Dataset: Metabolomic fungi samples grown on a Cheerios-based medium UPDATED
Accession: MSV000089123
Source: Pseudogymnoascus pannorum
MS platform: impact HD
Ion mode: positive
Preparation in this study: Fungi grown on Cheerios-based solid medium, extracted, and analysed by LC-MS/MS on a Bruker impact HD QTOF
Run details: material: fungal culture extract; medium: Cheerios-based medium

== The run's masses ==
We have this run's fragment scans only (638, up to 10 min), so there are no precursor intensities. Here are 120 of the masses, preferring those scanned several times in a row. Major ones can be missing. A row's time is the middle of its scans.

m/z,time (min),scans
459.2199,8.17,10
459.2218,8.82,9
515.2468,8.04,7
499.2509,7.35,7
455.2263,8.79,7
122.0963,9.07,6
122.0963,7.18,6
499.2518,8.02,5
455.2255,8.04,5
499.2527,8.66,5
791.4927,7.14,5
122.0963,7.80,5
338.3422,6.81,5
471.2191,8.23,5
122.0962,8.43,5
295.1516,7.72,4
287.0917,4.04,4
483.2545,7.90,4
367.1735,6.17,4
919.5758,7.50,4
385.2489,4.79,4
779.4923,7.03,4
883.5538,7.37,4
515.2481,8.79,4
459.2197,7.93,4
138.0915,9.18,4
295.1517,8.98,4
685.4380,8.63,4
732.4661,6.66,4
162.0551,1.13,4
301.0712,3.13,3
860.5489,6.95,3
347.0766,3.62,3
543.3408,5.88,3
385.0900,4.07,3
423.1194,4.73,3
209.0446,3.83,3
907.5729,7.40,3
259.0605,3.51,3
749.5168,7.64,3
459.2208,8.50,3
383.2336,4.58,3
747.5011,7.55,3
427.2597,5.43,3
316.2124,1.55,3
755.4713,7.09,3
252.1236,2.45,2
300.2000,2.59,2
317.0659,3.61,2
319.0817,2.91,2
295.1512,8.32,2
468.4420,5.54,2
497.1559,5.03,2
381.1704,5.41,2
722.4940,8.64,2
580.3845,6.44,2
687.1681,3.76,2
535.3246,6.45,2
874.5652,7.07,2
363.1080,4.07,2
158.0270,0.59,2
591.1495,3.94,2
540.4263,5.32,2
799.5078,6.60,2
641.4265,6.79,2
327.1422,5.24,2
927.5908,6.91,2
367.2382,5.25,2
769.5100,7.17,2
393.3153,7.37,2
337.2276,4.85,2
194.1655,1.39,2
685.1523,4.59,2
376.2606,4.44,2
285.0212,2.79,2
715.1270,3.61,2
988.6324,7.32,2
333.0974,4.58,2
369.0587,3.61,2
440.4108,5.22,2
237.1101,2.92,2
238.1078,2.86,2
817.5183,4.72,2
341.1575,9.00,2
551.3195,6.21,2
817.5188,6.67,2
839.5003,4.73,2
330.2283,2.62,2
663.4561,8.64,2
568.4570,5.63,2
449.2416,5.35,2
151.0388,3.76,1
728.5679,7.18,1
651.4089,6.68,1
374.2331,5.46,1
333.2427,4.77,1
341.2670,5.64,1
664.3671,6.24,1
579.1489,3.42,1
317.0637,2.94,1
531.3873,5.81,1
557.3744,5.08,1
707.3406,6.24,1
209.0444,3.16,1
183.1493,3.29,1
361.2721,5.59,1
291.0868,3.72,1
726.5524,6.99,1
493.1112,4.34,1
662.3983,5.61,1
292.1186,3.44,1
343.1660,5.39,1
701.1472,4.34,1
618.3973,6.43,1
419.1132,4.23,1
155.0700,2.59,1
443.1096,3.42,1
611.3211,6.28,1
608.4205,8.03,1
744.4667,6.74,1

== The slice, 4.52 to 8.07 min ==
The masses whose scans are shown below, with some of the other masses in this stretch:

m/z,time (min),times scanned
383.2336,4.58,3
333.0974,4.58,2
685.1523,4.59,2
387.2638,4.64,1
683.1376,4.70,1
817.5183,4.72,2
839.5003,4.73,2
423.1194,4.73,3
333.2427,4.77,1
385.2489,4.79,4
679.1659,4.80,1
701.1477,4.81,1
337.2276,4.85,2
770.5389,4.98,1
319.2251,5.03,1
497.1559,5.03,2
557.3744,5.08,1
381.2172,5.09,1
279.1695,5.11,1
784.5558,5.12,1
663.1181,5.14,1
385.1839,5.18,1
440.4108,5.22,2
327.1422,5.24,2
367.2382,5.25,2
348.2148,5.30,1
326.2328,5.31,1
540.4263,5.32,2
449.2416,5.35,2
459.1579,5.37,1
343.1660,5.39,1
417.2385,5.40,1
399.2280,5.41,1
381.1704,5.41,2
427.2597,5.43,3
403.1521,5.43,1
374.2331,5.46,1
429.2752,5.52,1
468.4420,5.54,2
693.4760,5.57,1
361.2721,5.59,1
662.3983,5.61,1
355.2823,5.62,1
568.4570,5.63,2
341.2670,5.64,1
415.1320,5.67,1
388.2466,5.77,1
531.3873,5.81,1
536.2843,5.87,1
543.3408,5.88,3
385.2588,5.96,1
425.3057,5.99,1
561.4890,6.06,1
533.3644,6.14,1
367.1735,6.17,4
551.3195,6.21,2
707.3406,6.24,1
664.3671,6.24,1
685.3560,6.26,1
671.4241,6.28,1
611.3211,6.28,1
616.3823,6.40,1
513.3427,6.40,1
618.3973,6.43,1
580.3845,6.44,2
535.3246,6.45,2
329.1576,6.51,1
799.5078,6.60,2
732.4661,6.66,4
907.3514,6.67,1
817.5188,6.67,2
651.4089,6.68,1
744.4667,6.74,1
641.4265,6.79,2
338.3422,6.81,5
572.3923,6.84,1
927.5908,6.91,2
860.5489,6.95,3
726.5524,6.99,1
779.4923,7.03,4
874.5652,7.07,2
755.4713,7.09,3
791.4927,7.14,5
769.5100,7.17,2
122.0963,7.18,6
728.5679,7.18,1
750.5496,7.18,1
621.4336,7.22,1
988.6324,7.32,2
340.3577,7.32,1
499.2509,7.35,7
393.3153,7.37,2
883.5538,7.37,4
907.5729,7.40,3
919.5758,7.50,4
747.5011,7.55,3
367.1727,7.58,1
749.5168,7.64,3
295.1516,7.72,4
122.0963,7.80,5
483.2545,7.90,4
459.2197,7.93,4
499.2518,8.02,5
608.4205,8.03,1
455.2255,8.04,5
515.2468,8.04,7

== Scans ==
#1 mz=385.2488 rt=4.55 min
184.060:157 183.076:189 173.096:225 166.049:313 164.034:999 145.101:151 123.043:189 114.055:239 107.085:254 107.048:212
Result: Candidate ion formulas, none certain: C23H33N2O3+, score 0.55. The first would be C23H32N2O3 as [M+H]+. Assuming C23H33N2O3+: assigned ions: 183.076 C8H11N2O3+, 173.096 C12H13O+, 166.049 C8H8NO3+, 164.034 C8H6NO3+, 145.101 C11H13+, 114.055 C5H8NO2+, 107.085 C8H11+. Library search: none.

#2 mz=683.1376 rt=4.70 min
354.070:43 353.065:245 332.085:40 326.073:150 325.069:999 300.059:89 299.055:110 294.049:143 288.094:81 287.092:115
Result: Ion formula probably C34H28NaO14+. A better scan would help confirm this. (p = 0.70).
Annotated peaks: 287.092 = C16H15O5+; 294.049 = C15H11NaO5+•; 299.055 = C16H11O6+; 325.069 = C16H14NaO6+; 353.065 = C19H13O7+

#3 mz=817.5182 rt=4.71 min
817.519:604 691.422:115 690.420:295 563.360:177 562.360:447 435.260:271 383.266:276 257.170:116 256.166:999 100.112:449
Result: Ion formula probably C41H69N8O9+. (p = 0.66).
Annotated peaks: 100.112 = C6H14N+; 256.166 = C12H22N3O3+; 562.360 = C29H48N5O6+; 817.519 = C41H69N8O9+ precursor

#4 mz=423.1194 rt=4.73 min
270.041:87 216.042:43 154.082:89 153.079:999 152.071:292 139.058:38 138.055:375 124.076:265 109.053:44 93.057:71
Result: By mass alone: 152.071 C8H10NO2+, 138.055 C7H8NO2+, 124.076 C7H10NO+. No confident formula. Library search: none.

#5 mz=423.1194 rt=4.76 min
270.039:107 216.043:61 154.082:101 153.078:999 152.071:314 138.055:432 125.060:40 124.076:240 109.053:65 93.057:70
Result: By mass alone: 152.071 C8H10NO2+, 138.055 C7H8NO2+, 124.076 C7H10NO+. No confident formula. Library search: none.

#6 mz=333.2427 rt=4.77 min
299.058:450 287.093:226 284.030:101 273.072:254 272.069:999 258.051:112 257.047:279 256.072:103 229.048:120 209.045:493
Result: Ion formula probably C21H33O3+. This spectrum alone may not be enough to confirm it. Some main peaks are unassigned, so the spectrum may be mixed.

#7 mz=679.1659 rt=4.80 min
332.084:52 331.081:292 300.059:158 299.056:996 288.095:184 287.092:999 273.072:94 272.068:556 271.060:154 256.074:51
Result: Ion formula probably C34H31O15+. (p = 0.84). Likely class: Depsides and depsidones.
Annotated peaks: 271.060 = C15H11O5+; 272.068 = C15H12O5+•; 287.092 = C16H15O5+; 299.056 = C16H11O6+; 331.081 = C17H15O7+

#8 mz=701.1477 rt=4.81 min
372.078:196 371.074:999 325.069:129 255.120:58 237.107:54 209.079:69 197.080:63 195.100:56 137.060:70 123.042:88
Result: C34H30NaO15+; most likely C34H30O15 as [M+Na]+. No structure assigned. (p = 0.78). Likely class: Depsides and depsidones. Another ion of the same compound would help confirm this.
Annotated peaks: 137.060 = C8H9O2+; 209.079 = C9H14NaO4+; 325.069 = C16H14NaO6+; 371.074 = C17H16NaO8+

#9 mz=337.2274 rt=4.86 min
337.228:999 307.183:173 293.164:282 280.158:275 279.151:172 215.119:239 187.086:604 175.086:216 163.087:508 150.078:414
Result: No confident formula. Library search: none.

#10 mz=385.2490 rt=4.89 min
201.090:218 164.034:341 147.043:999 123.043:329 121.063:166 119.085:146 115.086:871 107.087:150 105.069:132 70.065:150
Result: Candidate ion formulas, none certain: C23H33N2O3+, score 0.57. The first would be C23H32N2O3 as [M+H]+. Assuming C23H33N2O3+: fragments: 201.090 C13H13O2+, 164.034 C8H6NO3+, 147.043 C9H7O2+, 119.085 C9H11+, 115.086 C5H11N2O+, 105.069 C8H9+, 70.065 C4H8N+. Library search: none.

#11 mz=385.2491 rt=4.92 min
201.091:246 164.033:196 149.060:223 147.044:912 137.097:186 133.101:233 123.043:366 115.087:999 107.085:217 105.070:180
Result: By mass alone: 133.101 C10H13+, 115.087 C5H11N2O+, 107.085 C8H11+, 105.070 C8H9+. No confident formula. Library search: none.

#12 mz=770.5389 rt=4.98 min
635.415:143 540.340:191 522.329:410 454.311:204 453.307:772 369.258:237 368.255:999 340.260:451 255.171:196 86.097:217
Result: [M+H]+ of C38H71N7O9; a weak lead is CCCCCCCC(=O)NCC(=O)NC(C)C(=O)NC(CC(C)C)C(=O)NC(C)(C)C(=O)NC(CO)C(=O)NC(C(=O)NC(CO)CC(C)C)C(C)CC or something close to it. (p = 0.52).
Annotated peaks: 86.097 = C5H12N+; 255.171 = C13H23N2O3+; 340.260 = C18H34N3O3+; 522.329 = C26H44N5O6+; 540.340 = C26H46N5O7+
Candidates for C38H71N7O9 [M+H]+, with the chance of each: CCCCCCCC(=O)NCC(=O)NC(C)C(=O)NC(CC(C)C)C(=O)NC(C)(C)C(=O)NC(CO)C(=O)NC(C(=O)NC(CO)CC(C)C)C(C)CC: 0.23; not listed: 0.77

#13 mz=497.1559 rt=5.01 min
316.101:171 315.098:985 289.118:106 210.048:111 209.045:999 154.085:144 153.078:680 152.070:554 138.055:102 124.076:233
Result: C25H25N2O9+; most likely C25H24N2O9 as [M+H]+. No structure assigned. (p = 0.73).
Annotated peaks: 124.076 = C7H10NO+; 138.055 = C7H8NO2+; 152.070 = C8H10NO2+; 153.078 = C8H11NO2+•; 209.045 = C10H9O5+; 289.118 = C15H17N2O4+; 315.098 = C16H15N2O5+

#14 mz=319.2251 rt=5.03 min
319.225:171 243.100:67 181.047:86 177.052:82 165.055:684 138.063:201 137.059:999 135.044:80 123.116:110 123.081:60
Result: Ion formula probably C20H31O3+. (p = 0.76).
Annotated peaks: 123.081 = C8H11O+; 123.116 = C9H15+; 135.044 = C8H7O2+; 137.059 = C8H9O2+; 165.055 = C9H9O3+; 319.225 = C20H31O3+ precursor

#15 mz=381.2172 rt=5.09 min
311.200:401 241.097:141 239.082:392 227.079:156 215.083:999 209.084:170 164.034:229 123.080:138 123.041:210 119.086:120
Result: By mass alone: 119.086 C9H11+. No confident formula. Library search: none.

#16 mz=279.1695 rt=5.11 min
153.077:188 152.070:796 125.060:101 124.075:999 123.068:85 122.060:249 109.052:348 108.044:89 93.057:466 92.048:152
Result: By mass alone: 152.070 C8H10NO2+, 125.060 C7H9O2+, 122.060 C7H8NO+. No confident formula. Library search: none.

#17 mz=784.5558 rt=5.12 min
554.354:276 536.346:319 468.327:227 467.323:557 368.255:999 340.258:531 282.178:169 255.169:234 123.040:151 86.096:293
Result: [M+H]+ of C39H73N7O9; a weak lead is CCCCCCCC(=O)NCC(=O)NC(C)C(=O)NC(CC(C)C)C(=O)NC(C)(CC)C(=O)NC(CO)C(=O)NC(C(=O)NC(CO)CC(C)C)C(C)CC or something close to it. (p = 0.52). Likely class: Polypeptides.
Annotated peaks: 86.096 = C5H12N+; 554.354 = C27H48N5O7+
Candidates for C39H73N7O9 [M+H]+, with the chance of each: CCCCCCCC(=O)NCC(=O)NC(C)C(=O)NC(CC(C)C)C(=O)NC(C)(CC)C(=O)NC(CO)C(=O)NC(C(=O)NC(CO)CC(C)C)C(C)CC: 0.26; not listed: 0.74

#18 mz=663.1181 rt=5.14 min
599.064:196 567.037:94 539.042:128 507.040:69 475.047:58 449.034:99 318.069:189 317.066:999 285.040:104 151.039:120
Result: Ion formula probably C27H28NaO18+. A better scan would help confirm this. (p = 0.81).
Annotated peaks: 151.039 = C8H7O3+; 285.040 = C15H9O6+; 317.066 = C16H13O7+; 475.047 = C19H16NaO13+

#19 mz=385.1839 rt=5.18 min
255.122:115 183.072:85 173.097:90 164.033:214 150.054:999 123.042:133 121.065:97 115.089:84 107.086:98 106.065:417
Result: By mass alone: 121.065 C8H9O+, 106.065 C7H8N+. No confident formula. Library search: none.

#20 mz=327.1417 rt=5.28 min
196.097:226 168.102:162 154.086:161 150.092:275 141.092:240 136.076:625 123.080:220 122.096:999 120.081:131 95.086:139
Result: By mass alone: 168.102 C9H14NO2+, 154.086 C8H12NO2+, 136.076 C8H10NO+, 123.080 C8H11O+, 122.096 C8H12N+, 120.081 C8H10N+, 95.086 C7H11+. Possible markers: 136.076 (tyrosine immonium). No confident formula. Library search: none.

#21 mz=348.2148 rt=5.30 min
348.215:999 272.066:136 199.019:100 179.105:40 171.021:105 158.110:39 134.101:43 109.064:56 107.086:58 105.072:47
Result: Ion formula probably C18H31NNaO4+. A better scan would help confirm this.

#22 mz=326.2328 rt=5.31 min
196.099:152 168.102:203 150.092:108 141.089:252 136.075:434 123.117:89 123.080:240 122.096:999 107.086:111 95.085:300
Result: C18H32NO4+; most likely C18H31NO4 as [M+H]+. No structure assigned. A better scan would help confirm this. (p = 0.90).
Annotated peaks: 95.085 = C7H11+; 107.086 = C8H11+; 122.096 = C8H12N+; 123.080 = C8H11O+; 123.117 = C9H15+; 136.075 = C8H10NO+; 150.092 = C9H12NO+; 168.102 = C9H14NO2+

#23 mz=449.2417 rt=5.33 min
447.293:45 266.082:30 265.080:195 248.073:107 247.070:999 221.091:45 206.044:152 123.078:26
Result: Ion formula probably C25H34N2NaO4+. Another ion of the same compound would help confirm this. (p = 0.73).
Annotated peaks: 206.044 = C10H8NO4+; 247.070 = C10H12N2NaO4+

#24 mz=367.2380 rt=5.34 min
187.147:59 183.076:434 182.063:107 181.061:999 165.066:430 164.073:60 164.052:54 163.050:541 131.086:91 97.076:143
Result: By mass alone: 131.086 C10H11+, 97.076 C5H9N2+. No confident formula. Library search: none.

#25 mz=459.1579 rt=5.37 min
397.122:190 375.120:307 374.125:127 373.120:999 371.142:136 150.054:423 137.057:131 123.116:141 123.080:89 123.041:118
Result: By mass alone: 123.116 C9H15+, 123.080 C8H11O+. No confident formula. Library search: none.

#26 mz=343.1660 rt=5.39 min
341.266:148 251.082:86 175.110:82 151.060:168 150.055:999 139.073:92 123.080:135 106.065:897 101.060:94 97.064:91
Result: By mass alone: 106.065 C7H8N+, 101.060 C5H9O2+. No confident formula. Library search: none.

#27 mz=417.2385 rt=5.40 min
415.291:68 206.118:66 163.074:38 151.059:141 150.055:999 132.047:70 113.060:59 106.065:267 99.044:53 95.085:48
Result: By mass alone: 113.060 C6H9O2+, 106.065 C7H8N+, 99.044 C5H7O2+. No confident formula. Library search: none.

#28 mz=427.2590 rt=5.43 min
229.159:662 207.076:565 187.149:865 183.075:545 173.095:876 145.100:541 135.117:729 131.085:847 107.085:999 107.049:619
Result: C25H35N2O4+; most likely C25H34N2O4 as [M+H]+. No structure assigned. (p = 0.73).
Annotated peaks: 107.049 = C7H7O+; 107.085 = C8H11+; 131.085 = C10H11+; 135.117 = C10H15+; 145.100 = C11H13+; 173.095 = C12H13O+; 183.075 = C8H11N2O3+; 187.149 = C14H19+; 207.076 = C10H11N2O3+; 229.159 = C16H21O+

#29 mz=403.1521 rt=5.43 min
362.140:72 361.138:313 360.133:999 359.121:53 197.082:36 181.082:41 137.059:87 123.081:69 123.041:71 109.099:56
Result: C23H24NaO5+; most likely C23H24O5 as [M+Na]+. No structure assigned. Another ion of the same compound would help confirm this. (p = 0.86).
Annotated peaks: 123.081 = C8H11O+; 137.059 = C8H9O2+; 360.133 = C21H21NaO4+•

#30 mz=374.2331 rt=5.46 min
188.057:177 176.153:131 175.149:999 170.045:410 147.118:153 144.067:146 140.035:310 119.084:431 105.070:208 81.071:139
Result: By mass alone: 105.070 C8H9+. No confident formula. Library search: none.

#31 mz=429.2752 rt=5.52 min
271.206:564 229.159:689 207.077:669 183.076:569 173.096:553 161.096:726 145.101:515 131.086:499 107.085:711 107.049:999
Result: Ion formula probably C25H37N2O4+. (p = 0.53).
Annotated peaks: 107.049 = C7H7O+; 107.085 = C8H11+; 131.086 = C10H11+; 145.101 = C11H13+; 161.096 = C11H13O+; 173.096 = C12H13O+; 183.076 = C8H11N2O3+; 207.077 = C10H11N2O3+; 229.159 = C16H21O+; 271.206 = C19H27O+

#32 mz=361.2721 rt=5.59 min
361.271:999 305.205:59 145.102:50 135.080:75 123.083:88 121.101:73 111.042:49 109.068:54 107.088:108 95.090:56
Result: Composition C21H38NaO3+; not identified further. Another ion of the same compound would help confirm this.

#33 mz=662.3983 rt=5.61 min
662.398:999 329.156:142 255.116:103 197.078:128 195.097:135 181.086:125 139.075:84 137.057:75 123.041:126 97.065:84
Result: [M+Na]+ of C33H57N3O9; a weak lead is Enniatin B, CC(C)C1OC(=O)C(C(C)C)N(C)C(=O)C(C(C)C)OC(=O)C(C(C)C)N(C)C(=O)C(C(C)C)OC(=O)C(C(C)C)N(C)C1=O or something close to it. Another ion of the same compound would help confirm this. (p = 0.63).
Annotated peaks: 97.065 = C6H9O+; 139.075 = C8H11O2+; 181.086 = C10H13O3+; 195.097 = C6H15N2O5+; 197.078 = C8H14NaO4+; 255.116 = C20H15+; 662.398 = C33H57N3NaO9+ precursor

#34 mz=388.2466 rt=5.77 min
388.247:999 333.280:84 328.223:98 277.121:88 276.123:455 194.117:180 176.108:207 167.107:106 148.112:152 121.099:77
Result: Composition C21H35NNaO4+; not identified further. Another ion of the same compound would help confirm this.

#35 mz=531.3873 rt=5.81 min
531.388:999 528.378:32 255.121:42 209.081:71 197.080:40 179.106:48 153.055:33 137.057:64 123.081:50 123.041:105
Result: No confident formula. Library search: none.

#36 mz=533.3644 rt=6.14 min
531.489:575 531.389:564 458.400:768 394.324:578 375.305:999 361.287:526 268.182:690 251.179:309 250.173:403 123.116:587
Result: No confident formula. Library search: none.

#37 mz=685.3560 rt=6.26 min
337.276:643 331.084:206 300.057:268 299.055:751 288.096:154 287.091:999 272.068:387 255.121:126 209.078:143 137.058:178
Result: Ion formula probably C36H54NaO11+. (p = 0.55).
Annotated peaks: 209.078 = C9H14NaO4+; 272.068 = C15H12O5+•; 287.091 = C16H15O5+; 299.055 = C16H11O6+

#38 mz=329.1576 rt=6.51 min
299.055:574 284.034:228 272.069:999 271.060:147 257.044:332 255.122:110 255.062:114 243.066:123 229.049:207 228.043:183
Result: No confident formula. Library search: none.

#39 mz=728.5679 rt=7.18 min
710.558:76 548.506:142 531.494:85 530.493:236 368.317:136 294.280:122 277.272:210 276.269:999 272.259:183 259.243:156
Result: Lipid HexCer 35:2;O3 (C41H77NO9, [M+H]+); chains and positions are not fixed. (p = 0.96).
Annotated peaks: 272.259 = C16H34NO2+; 276.269 = C19H34N+; 294.280 = C19H36NO+; 368.317 = C22H42NO3+; 530.493 = C35H64NO2+; 710.558 = C41H76NO8+

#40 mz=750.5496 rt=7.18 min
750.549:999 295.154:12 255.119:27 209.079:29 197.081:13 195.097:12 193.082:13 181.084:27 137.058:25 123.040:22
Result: Elutes with scan 39, and the two masses fit one molecule, C41H77NO9, as [M+H]+ there and [M+Na]+ here. That would make the ion C41H77NNaO9+.

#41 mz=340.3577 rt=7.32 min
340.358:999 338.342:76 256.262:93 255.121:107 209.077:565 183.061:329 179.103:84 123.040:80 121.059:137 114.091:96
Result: No confident formula. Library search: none.

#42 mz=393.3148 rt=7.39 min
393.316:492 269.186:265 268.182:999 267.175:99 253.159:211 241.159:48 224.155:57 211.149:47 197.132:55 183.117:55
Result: Ion formula probably C28H41O+. A better scan would help confirm this. (p = 0.52).
Annotated peaks: 183.117 = C14H15+; 197.132 = C15H17+; 211.149 = C16H19+; 241.159 = C17H21O+; 253.159 = C18H21O+; 268.182 = C19H24O+•; 393.316 = C28H41O+ precursor
Candidates for C28H40O [M+H]+, with the chance of each: ergosta-4,6,8,22-tetraen-3-one, CC(C)C(C)C=CC(C)C1CCC2C3=C(CCC21C)C1(C)CCC(=O)C=C1C=C3: 0.19; not listed: 0.81

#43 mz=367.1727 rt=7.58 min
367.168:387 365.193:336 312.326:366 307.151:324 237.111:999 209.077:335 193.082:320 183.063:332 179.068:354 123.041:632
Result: Ion formula probably C17H28NaO7+. This spectrum alone may not be enough to confirm it. (p = 0.68).
Annotated peaks: 179.068 = C8H12NaO3+; 183.063 = C7H12NaO4+; 237.111 = C13H17O4+; 307.151 = C15H24NaO5+

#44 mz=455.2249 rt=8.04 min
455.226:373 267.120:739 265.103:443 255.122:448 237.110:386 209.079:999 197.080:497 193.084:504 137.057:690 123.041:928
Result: C21H36NaO9+; most likely C21H36O9 as [M+Na]+. No structure assigned. A better scan would help confirm this. (p = 0.77).
Annotated peaks: 137.057 = C6H10NaO2+; 209.079 = C9H14NaO4+; 237.110 = C11H18NaO4+; 255.122 = C13H19O5+; 267.120 = C12H20NaO5+; 455.226 = C21H36NaO9+ precursor

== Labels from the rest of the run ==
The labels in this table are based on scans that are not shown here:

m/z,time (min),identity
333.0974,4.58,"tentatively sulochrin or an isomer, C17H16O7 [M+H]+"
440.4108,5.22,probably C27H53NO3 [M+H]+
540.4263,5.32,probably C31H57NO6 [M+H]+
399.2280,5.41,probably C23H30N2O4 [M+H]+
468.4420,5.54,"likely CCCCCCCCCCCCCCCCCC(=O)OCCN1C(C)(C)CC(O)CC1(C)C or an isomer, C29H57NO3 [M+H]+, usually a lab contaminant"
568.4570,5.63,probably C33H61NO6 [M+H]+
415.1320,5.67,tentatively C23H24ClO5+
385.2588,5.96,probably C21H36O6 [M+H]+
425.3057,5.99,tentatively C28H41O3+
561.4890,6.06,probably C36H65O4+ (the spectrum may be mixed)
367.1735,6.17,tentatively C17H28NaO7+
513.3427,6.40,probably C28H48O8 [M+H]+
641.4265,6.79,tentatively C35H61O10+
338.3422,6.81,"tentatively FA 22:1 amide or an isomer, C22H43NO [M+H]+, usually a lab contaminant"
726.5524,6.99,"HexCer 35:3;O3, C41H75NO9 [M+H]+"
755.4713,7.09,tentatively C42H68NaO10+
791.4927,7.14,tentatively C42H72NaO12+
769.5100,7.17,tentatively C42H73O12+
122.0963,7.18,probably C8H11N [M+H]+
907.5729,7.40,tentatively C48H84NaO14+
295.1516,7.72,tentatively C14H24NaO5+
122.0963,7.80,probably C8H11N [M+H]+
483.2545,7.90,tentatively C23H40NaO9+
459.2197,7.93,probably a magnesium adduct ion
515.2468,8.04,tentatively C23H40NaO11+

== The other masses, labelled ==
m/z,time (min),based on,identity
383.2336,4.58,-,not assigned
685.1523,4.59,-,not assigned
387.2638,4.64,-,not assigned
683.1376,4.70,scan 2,tentatively C34H28NaO14+
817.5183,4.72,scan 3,tentatively C41H69N8O9+
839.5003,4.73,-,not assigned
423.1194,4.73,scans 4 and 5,not assigned
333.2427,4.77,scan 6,tentatively C21H33O3+ (the spectrum may be mixed)
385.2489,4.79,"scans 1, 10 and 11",not assigned
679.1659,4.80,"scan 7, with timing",probably [M+H]+ of the molecule that gives 701.1477 (C34H30O15)
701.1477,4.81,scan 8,probably C34H30O15 [M+Na]+
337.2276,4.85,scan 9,not assigned
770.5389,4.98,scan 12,"tentatively CCCCCCCC(=O)NCC(=O)NC(C)C(=O)NC(CC(C)C)C(=O)NC(C)(C)C(=O)NC(CO)C(=O)NC(C(=O)NC(CO)CC(C)C)C(C)CC or an isomer, C38H71N7O9 [M+H]+"
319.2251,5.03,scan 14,tentatively C20H31O3+
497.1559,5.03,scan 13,probably C25H24N2O9 [M+H]+
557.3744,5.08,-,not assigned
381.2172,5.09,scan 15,not assigned
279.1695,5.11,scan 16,not assigned
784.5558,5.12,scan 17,"tentatively CCCCCCCC(=O)NCC(=O)NC(C)C(=O)NC(CC(C)C)C(=O)NC(C)(CC)C(=O)NC(CO)C(=O)NC(C(=O)NC(CO)CC(C)C)C(C)CC or an isomer, C39H73N7O9 [M+H]+"
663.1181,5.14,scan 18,tentatively C27H28NaO18+
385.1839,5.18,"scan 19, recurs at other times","not assigned (perhaps background, or a peak's tail)"
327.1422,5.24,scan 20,not assigned
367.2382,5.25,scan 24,not assigned
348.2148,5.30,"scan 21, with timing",probably [M+Na]+ of the molecule that gives 326.2328 (C18H31NO4)
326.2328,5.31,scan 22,probably C18H31NO4 [M+H]+
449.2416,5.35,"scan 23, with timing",probably [M+Na]+ of the molecule that gives 427.2597 (C25H34N2O4)
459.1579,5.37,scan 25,not assigned
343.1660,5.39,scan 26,not assigned
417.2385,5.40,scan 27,not assigned
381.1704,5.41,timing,probably [M+H]+ of the molecule that gives 403.1521 (C23H24O5)
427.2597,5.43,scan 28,probably C25H34N2O4 [M+H]+
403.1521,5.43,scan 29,probably C23H24O5 [M+Na]+
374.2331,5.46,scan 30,not assigned
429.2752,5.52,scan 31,tentatively C25H37N2O4+
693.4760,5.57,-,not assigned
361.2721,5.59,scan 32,probably C21H38NaO3+
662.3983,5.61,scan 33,"tentatively Enniatin B or an isomer, C33H57N3O9 [M+Na]+"
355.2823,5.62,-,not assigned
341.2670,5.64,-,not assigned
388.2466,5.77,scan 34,probably C21H35NNaO4+
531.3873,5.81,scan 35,not assigned
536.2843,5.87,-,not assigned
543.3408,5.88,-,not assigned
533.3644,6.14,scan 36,not assigned
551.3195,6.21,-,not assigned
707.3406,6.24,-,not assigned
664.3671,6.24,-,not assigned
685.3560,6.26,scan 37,tentatively C36H54NaO11+
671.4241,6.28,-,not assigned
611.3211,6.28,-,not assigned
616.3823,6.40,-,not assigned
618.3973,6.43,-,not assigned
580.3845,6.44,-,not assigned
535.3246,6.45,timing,probably [M+Na]+ of the molecule that gives 513.3427 (C28H48O8)
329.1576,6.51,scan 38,not assigned
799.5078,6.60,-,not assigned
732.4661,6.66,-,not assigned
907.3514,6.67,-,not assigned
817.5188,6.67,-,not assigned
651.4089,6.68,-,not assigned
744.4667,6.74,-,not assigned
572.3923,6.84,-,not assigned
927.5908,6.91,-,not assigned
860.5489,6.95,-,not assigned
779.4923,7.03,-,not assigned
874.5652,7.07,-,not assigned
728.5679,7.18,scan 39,"HexCer 35:2;O3, C41H77NO9 [M+H]+"
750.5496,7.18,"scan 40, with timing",probably [M+Na]+ of the molecule that gives 728.5679 (HexCer 35:2;O3)
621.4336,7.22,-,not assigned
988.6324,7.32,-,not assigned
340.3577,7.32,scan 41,not assigned
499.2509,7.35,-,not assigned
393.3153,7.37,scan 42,tentatively C28H41O+
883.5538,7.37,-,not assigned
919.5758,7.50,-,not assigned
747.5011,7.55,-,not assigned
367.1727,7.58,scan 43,tentatively C17H28NaO7+
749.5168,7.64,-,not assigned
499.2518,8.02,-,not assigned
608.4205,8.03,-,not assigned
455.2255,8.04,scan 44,probably C21H36O9 [M+Na]+

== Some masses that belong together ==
- At 4.81 min, 2 masses probably come from one molecule, C34H30O15: 701.1477 [M+Na]+ and 679.1659 [M+H]+.
- At 5.31 min, 2 masses probably come from one molecule, C18H31NO4: 326.2328 [M+H]+ and 348.2148 [M+Na]+.
- At 5.43 min, 2 masses probably come from one molecule, C25H34N2O4: 427.2597 [M+H]+ and 449.2416 [M+Na]+.
- At 5.43 min, 2 masses probably come from one molecule, C23H24O5: 403.1521 [M+Na]+ and 381.1704 [M+H]+.
- At 6.40 min, 2 masses probably come from one molecule, C28H48O8: 513.3427 [M+H]+ and 535.3246 [M+Na]+.
- At 7.18 min, 2 masses probably come from one molecule, HexCer 35:2;O3 (C41H77NO9): 728.5679 [M+H]+ and 750.5496 [M+Na]+.